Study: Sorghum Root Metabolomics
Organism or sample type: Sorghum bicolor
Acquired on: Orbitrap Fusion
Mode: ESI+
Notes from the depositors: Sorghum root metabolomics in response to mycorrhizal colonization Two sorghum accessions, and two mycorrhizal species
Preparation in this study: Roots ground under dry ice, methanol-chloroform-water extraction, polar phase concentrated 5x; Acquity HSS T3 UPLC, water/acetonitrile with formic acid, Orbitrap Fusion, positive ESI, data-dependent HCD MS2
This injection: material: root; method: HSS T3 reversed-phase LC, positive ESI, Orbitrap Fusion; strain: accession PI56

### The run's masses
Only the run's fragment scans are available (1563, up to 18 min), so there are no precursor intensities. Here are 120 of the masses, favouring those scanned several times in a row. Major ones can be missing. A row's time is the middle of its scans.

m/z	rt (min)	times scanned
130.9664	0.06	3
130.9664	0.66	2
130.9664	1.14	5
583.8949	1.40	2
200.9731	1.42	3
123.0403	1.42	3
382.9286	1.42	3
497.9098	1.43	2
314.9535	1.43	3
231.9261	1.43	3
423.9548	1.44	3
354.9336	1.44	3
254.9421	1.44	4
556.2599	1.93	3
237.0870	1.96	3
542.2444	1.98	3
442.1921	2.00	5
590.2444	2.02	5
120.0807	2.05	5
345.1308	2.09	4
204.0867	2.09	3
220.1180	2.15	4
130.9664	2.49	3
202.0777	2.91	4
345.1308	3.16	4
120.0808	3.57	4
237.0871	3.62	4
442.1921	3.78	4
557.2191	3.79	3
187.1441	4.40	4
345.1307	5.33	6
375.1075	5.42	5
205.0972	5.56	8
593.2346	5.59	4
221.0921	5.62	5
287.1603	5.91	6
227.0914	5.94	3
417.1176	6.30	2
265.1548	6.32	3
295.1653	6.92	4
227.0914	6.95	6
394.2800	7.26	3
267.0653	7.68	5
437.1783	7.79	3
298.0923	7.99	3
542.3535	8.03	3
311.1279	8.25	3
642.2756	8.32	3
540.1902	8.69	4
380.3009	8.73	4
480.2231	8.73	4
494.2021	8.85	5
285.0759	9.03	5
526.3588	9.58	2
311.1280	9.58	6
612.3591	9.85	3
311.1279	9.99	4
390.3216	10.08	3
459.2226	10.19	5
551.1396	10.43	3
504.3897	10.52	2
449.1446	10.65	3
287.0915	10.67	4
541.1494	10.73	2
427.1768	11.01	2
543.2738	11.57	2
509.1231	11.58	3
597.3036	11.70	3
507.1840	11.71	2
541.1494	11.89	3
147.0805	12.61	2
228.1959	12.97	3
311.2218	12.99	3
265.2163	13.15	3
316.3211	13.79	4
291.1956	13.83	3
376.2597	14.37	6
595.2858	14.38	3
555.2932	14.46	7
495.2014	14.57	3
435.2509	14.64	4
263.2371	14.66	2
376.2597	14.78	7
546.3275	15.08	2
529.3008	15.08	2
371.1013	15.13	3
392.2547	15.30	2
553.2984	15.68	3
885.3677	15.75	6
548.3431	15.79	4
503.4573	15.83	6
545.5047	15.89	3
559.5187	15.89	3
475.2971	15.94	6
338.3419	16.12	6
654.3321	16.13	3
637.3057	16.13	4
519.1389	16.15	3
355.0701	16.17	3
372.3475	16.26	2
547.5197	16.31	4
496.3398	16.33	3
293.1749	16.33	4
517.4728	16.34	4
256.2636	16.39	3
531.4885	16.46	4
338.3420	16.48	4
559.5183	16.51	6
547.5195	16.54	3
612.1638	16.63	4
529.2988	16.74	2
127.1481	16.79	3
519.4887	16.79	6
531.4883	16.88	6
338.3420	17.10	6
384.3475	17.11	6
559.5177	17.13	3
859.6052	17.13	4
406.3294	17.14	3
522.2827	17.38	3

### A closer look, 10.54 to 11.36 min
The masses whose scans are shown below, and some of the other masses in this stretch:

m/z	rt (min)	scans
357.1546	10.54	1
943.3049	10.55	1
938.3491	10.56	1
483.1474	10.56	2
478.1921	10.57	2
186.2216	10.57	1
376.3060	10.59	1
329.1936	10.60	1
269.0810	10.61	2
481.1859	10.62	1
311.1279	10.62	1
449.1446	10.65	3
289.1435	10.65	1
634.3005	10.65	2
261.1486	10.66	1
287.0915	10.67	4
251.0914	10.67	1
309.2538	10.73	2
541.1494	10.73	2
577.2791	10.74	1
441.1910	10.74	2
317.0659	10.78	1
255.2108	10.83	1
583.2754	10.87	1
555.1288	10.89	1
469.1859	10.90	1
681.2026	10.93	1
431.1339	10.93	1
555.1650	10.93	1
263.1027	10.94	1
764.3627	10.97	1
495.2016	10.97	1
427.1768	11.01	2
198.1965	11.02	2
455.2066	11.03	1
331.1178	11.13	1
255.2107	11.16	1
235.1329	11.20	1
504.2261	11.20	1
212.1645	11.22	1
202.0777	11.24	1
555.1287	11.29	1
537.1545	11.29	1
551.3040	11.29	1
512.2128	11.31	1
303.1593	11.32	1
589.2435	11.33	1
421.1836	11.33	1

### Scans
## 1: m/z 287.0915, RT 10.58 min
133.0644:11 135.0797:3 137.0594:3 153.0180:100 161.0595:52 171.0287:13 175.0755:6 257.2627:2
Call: Neutral formula C16H14O5 ([M+H]+); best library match isosakuranetin, SMILES COc1ccc(C2CC(=O)c3c(O)cc(O)cc3O2)cc1.
Fragment ions:
m/z 133.0644 C9H9O+
m/z 135.0797 C9H11O+
m/z 137.0594 C8H9O2+
m/z 153.0180 C7H5O4+
m/z 161.0595 C10H9O2+
m/z 171.0287 C7H7O5+

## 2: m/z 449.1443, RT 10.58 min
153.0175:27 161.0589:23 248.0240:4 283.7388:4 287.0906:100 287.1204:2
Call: [M+H]+ of C22H24O10; probably Isosakuranin, COc1ccc(C2CC(=O)c3c(O)cc(OC4OC(CO)C(O)C(O)C4O)cc3O2)cc1 or a near isomer. Estimated probability 0.89. Likely class: Flavonoids.
Fragment ions:
m/z 153.0175 C7H5O4+
m/z 161.0589 C10H9O2+
m/z 287.0906 C16H15O5+
Ranked candidates for C22H24O10 [M+H]+:
Isosakuranin, COc1ccc(C2CC(=O)c3c(O)cc(OC4OC(CO)C(O)C(O)C4O)cc3O2)cc1: 10%
other: 90%

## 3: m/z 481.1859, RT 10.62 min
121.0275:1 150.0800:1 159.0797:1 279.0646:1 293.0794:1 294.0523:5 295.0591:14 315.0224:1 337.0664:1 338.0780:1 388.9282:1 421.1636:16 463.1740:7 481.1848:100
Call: Neutral losses: H2O to 463.1740, C2H4O2 to 421.1636. Fragments with one fitting formula: 121.0275 C7H5O2+. Formula: undetermined. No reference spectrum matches.

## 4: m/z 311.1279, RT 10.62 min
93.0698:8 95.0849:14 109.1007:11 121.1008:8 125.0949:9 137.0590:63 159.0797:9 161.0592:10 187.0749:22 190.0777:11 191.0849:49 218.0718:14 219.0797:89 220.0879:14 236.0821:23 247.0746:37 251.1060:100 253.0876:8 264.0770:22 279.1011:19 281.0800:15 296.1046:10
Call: The ion is C19H19O4+. Estimated probability 1.00.
Fragment ions:
m/z 93.0698 C7H9+
m/z 95.0849 C7H11+
m/z 109.1007 C8H13+
m/z 121.1008 C9H13+
m/z 125.0949 C8H13O+
m/z 137.0590 C8H9O2+
m/z 159.0797 C11H11O+
m/z 161.0592 C10H9O2+
m/z 187.0749 C12H11O2+
m/z 190.0777 C15H10+•
m/z 191.0849 C15H11+
m/z 218.0718 C16H10O+•
m/z 219.0797 C16H11O+ (loss of C3H8O3)
m/z 220.0879 C16H12O+•
m/z 236.0821 C16H12O2+•
m/z 247.0746 C17H11O2+
m/z 251.1060 C17H15O2+ (loss of C2H4O2)
m/z 264.0770 C17H12O3+•
m/z 279.1011 C18H15O3+ (loss of CH4O)
m/z 281.0800 C17H13O4+ (loss of C2H6)

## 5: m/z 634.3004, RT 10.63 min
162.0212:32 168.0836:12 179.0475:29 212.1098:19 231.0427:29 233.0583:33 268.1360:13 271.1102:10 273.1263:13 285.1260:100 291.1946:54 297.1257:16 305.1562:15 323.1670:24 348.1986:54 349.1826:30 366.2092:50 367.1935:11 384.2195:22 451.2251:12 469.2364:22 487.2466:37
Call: Ion formula probably C28H48N3O11S+. Estimated probability 0.73.
Fragment ions:
m/z 162.0212 C5H8NO3S+
m/z 168.0836 C9H14NS+
m/z 212.1098 C11H18NOS+
m/z 268.1360 C14H22NO2S+
m/z 291.1946 C18H27O3+
m/z 305.1562 C18H25O2S+
m/z 323.1670 C18H27O3S+
m/z 348.1986 C20H30NO2S+
m/z 349.1826 C20H29O3S+
m/z 366.2092 C20H32NO3S+
m/z 384.2195 C20H34NO4S+
m/z 451.2251 C23H35N2O5S+
m/z 469.2364 C19H37N2O11+
m/z 487.2466 C23H39N2O7S+

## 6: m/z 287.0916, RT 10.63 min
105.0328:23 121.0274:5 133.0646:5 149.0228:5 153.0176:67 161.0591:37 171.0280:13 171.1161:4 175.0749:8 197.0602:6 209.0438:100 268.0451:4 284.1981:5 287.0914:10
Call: The ion is C16H15O5+. Estimated probability 1.00.
Fragment ions:
m/z 105.0328 C7H5O+
m/z 121.0274 C7H5O2+
m/z 133.0646 C9H9O+
m/z 149.0228 C8H5O3+
m/z 153.0176 C7H5O4+
m/z 161.0591 C10H9O2+
m/z 171.0280 C7H7O5+
m/z 175.0749 C11H11O2+
m/z 209.0438 C10H9O5+ (loss of C6H6)
m/z 287.0914 C16H15O5+ precursor

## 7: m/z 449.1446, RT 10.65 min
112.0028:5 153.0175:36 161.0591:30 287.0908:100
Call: [M+H]+ of C22H24O10; probably Isosakuranin, COc1ccc(C2CC(=O)c3c(O)cc(OC4OC(CO)C(O)C(O)C4O)cc3O2)cc1 or a near isomer. Estimated probability 0.90.
Fragment ions:
m/z 153.0175 C7H5O4+
m/z 161.0591 C10H9O2+
m/z 287.0908 C16H15O5+
Ranked candidates for C22H24O10 [M+H]+:
Isosakuranin, COc1ccc(C2CC(=O)c3c(O)cc(OC4OC(CO)C(O)C(O)C4O)cc3O2)cc1: 10%
other: 90%

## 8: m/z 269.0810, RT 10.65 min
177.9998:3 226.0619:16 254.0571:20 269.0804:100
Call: Ion C16H13O4+, likely [M+H]+ of C16H12O4; structure open. Estimated probability 0.79.
Fragment ions:
m/z 226.0619 C14H10O3+•
m/z 254.0571 C15H10O4+•
m/z 269.0804 C16H13O4+ precursor
Ranked candidates for C16H12O4 [M+H]+:
Tectochrysin, COc1cc(O)c2c(=O)cc(-c3ccccc3)oc2c1: 27%
5-Hydroxy-4'-methoxyflavone, COc1ccc(-c2cc(=O)c3c(O)cccc3o2)cc1: 4%
other: 69%

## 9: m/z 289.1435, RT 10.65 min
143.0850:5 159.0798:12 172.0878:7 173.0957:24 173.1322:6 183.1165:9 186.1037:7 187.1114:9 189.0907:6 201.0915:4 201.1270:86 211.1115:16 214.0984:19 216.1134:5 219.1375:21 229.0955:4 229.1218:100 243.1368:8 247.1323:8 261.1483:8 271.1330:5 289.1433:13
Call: The ion is C17H21O4+. Estimated probability 1.00.
Fragment ions:
m/z 143.0850 C11H11+
m/z 159.0798 C11H11O+
m/z 173.0957 C12H13O+
m/z 173.1322 C13H17+
m/z 183.1165 C14H15+
m/z 187.1114 C13H15O+
m/z 189.0907 C12H13O2+
m/z 201.1270 C14H17O+ (loss of C3H4O3)
m/z 211.1115 C15H15O+ (loss of C2H6O3)
m/z 214.0984 C14H14O2+•
m/z 219.1375 C14H19O2+ (loss of C3H2O2)
m/z 229.1218 C15H17O2+ (loss of C2H4O2)
m/z 243.1368 C16H19O2+ (loss of CH2O2)
m/z 247.1323 C15H19O3+ (loss of C2H2O)
m/z 261.1483 C16H21O3+ (loss of CO)
m/z 289.1433 C17H21O4+ precursor

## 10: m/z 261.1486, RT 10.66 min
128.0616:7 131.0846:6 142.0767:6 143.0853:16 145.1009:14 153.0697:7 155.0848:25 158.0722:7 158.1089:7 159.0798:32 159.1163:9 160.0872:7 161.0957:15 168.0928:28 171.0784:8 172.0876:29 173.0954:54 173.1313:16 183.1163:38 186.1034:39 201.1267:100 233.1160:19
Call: The ion is C16H21O3+. Estimated probability 1.00.
Fragment ions:
m/z 131.0846 C10H11+
m/z 143.0853 C11H11+
m/z 145.1009 C11H13+
m/z 155.0848 C12H11+
m/z 159.0798 C11H11O+
m/z 159.1163 C12H15+
m/z 161.0957 C11H13O+
m/z 168.0928 C13H12+•
m/z 172.0876 C12H12O+•
m/z 173.0954 C12H13O+ (loss of C4H8O2)
m/z 173.1313 C13H17+ (loss of C3H4O3)
m/z 183.1163 C14H15+ (loss of C2H6O3)
m/z 186.1034 C13H14O+•
m/z 201.1267 C14H17O+ (loss of C2H4O2)
m/z 233.1160 C14H17O3+ (loss of C2H4)

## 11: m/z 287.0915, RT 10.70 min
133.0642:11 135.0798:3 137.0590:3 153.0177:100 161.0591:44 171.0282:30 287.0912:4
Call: Level 2: isosakuranetin | C16H14O5 | [M+H]+ | COc1ccc(C2CC(=O)c3c(O)cc(O)cc3O2)cc1.
Fragment ions:
m/z 133.0642 C9H9O+
m/z 135.0798 C9H11O+
m/z 137.0590 C8H9O2+
m/z 153.0177 C7H5O4+
m/z 161.0591 C10H9O2+
m/z 171.0282 C7H7O5+
m/z 287.0912 C16H15O5+ precursor

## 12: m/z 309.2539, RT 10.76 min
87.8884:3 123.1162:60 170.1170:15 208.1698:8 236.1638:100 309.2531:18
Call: Ion C18H33N2O2+, likely [M+H]+ of C18H32N2O2; structure open. Estimated probability 0.97.
Fragment ions:
m/z 123.1162 C9H15+
m/z 170.1170 C9H16NO2+
m/z 236.1638 C14H22NO2+ (loss of C4H11N)
m/z 309.2531 C18H33N2O2+ precursor

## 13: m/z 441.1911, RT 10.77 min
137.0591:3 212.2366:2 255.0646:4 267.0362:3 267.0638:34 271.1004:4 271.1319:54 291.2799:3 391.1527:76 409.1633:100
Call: Ion C25H29O7+, likely [M+H]+ of C25H28O7; structure open. Estimated probability 0.90.
Fragment ions:
m/z 255.0646 C15H11O4+
m/z 267.0638 C16H11O4+
m/z 271.1319 C17H19O3+
m/z 391.1527 C24H23O5+
m/z 409.1633 C24H25O6+ (loss of CH4O)

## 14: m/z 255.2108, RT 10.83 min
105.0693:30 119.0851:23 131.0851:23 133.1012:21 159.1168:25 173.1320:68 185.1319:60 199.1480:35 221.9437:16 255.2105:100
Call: The ion is C19H27+. Estimated probability 1.00.
Fragment ions:
m/z 105.0693 C8H9+
m/z 119.0851 C9H11+
m/z 131.0851 C10H11+
m/z 133.1012 C10H13+
m/z 159.1168 C12H15+ (loss of C7H12)
m/z 173.1320 C13H17+ (loss of C6H10)
m/z 185.1319 C14H17+ (loss of C5H10)
m/z 199.1480 C15H19+ (loss of C4H8)
m/z 255.2105 C19H27+ precursor
Ranked candidates:
18-Norabieta-8,11,13-trien-4-ol, CC(C)c1ccc2c(c1)CCC1C(C)(O)CCCC21C as [M+H-H2O]+: 38%
C=C1CCCC2(C)c3ccc(C(C)C)cc3CCC12 as [M+H]+: 17%
CC1=CCC2(C)c3ccc(C(C)C)cc3CCC2C1 as [M+H]+: 4%
other: 41%

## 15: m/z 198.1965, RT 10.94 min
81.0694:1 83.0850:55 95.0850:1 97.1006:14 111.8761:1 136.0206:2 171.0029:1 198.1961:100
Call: Ion C11H24N3+, likely [M+H]+ of C11H23N3; structure open. Estimated probability 0.88.
Fragment ions:
m/z 83.0850 C6H11+
m/z 97.1006 C7H13+
m/z 198.1961 C11H24N3+ precursor

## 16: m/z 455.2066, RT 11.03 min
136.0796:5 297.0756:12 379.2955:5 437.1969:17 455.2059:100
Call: Ion formula probably C26H31O7+.

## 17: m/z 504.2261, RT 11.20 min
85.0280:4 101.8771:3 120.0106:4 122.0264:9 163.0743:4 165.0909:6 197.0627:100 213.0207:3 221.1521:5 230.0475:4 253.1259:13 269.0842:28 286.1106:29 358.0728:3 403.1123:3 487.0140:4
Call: Ion formula probably C23H38NO9S+. Estimated probability 0.50.
Fragment ions:
m/z 120.0106 C3H6NO2S+
m/z 122.0264 C3H8NO2S+
m/z 165.0909 C10H13O2+
m/z 197.0627 C10H13O2S+
m/z 221.1521 C14H21O2+
m/z 230.0475 C9H12NO4S+

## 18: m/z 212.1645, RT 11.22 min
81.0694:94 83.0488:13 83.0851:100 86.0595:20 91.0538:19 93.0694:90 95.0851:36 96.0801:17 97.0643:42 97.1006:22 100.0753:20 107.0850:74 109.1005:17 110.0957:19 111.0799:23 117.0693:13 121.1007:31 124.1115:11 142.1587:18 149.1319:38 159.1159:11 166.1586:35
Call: The ion is C12H22NO2+. Estimated probability 1.00.
Fragment ions:
m/z 81.0694 C6H9+
m/z 83.0488 C5H7O+
m/z 83.0851 C6H11+
m/z 86.0595 C4H8NO+
m/z 91.0538 C7H7+
m/z 93.0694 C7H9+
m/z 95.0851 C7H11+
m/z 96.0801 C6H10N+
m/z 97.0643 C6H9O+
m/z 97.1006 C7H13+
m/z 100.0753 C5H10NO+
m/z 107.0850 C8H11+
m/z 109.1005 C8H13+
m/z 110.0957 C7H12N+
m/z 111.0799 C7H11O+
m/z 117.0693 C9H9+
m/z 121.1007 C9H13+ (loss of C3H9NO2)
m/z 124.1115 C8H14N+ (loss of C4H8O2)
m/z 142.1587 C9H20N+ (loss of C3H2O2)
m/z 149.1319 C11H17+ (loss of CH5NO2)
m/z 159.1159 C12H15+ (loss of 2 H2O + NH3)
m/z 166.1586 C11H20N+ (loss of CH2O2)

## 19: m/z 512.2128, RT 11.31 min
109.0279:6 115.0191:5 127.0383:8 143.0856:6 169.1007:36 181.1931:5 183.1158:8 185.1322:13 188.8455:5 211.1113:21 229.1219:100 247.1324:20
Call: Ion C24H34NO11+, likely [M+NH4]+ of C24H30O11; structure open. Estimated probability 0.97.
Fragment ions:
m/z 109.0279 C6H5O2+
m/z 127.0383 C6H7O3+
m/z 143.0856 C11H11+
m/z 169.1007 C13H13+
m/z 183.1158 C14H15+
m/z 185.1322 C14H17+
m/z 211.1113 C15H15O+
m/z 229.1219 C15H17O2+
m/z 247.1324 C15H19O3+

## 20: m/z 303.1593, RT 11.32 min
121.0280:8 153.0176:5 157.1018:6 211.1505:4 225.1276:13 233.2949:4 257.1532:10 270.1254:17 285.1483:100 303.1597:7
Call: The ion is C18H23O4+.

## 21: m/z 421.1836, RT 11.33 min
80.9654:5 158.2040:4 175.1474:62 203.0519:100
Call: Ion formula probably C20H30NaO8+. Estimated probability 0.68.
Fragment ions:
m/z 175.1474 C13H19+
m/z 203.0519 C6H12NaO6+

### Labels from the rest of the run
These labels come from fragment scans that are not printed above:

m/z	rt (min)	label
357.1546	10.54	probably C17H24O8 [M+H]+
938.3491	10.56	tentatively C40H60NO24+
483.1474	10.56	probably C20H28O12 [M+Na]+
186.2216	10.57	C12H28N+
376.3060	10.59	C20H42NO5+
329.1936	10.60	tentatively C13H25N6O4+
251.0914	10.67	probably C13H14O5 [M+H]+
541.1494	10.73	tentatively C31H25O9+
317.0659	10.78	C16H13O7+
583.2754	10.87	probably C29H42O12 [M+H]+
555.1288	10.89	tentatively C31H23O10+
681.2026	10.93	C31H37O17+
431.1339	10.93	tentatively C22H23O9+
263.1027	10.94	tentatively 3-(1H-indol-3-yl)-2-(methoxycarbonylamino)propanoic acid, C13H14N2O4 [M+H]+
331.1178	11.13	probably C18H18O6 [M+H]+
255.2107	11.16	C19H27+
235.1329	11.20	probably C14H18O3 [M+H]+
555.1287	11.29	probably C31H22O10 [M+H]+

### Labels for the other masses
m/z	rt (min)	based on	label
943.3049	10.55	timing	probably [2M+Na]+ of the molecule that gives 483.1474 (C20H28O12)
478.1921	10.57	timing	probably [M+NH4]+ of the molecule that gives 483.1474 (C20H28O12)
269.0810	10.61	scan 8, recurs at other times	probably C16H12O4 [M+H]+ (perhaps background, or a peak's tail)
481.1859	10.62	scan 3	unknown
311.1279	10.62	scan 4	C19H19O4+
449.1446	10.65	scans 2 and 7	likely Isosakuranin or an isomer, C22H24O10 [M+H]+
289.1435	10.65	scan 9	C17H21O4+
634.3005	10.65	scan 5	tentatively C28H48N3O11S+
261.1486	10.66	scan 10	C16H21O3+
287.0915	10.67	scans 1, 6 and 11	putatively isosakuranetin, C16H14O5 [M+H]+
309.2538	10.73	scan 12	probably C18H32N2O2 [M+H]+
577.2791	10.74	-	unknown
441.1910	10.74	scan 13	probably C25H28O7 [M+H]+
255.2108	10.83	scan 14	C19H27+
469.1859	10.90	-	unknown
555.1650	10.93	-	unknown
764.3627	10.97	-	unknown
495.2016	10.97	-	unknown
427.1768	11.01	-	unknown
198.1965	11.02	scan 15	probably C11H23N3 [M+H]+
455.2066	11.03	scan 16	tentatively C26H31O7+
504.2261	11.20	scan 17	tentatively C23H38NO9S+
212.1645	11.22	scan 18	C12H22NO2+
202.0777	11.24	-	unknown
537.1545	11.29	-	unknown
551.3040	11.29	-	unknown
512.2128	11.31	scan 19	probably C24H30O11 [M+NH4]+
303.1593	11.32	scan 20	probably C18H23O4+
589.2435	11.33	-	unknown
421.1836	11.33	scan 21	tentatively C20H30NaO8+

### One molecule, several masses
- At 10.56 min, 3 masses probably come from one molecule, C20H28O12: 483.1474 [M+Na]+, 478.1921 [M+NH4]+ and 943.3049 [2M+Na]+.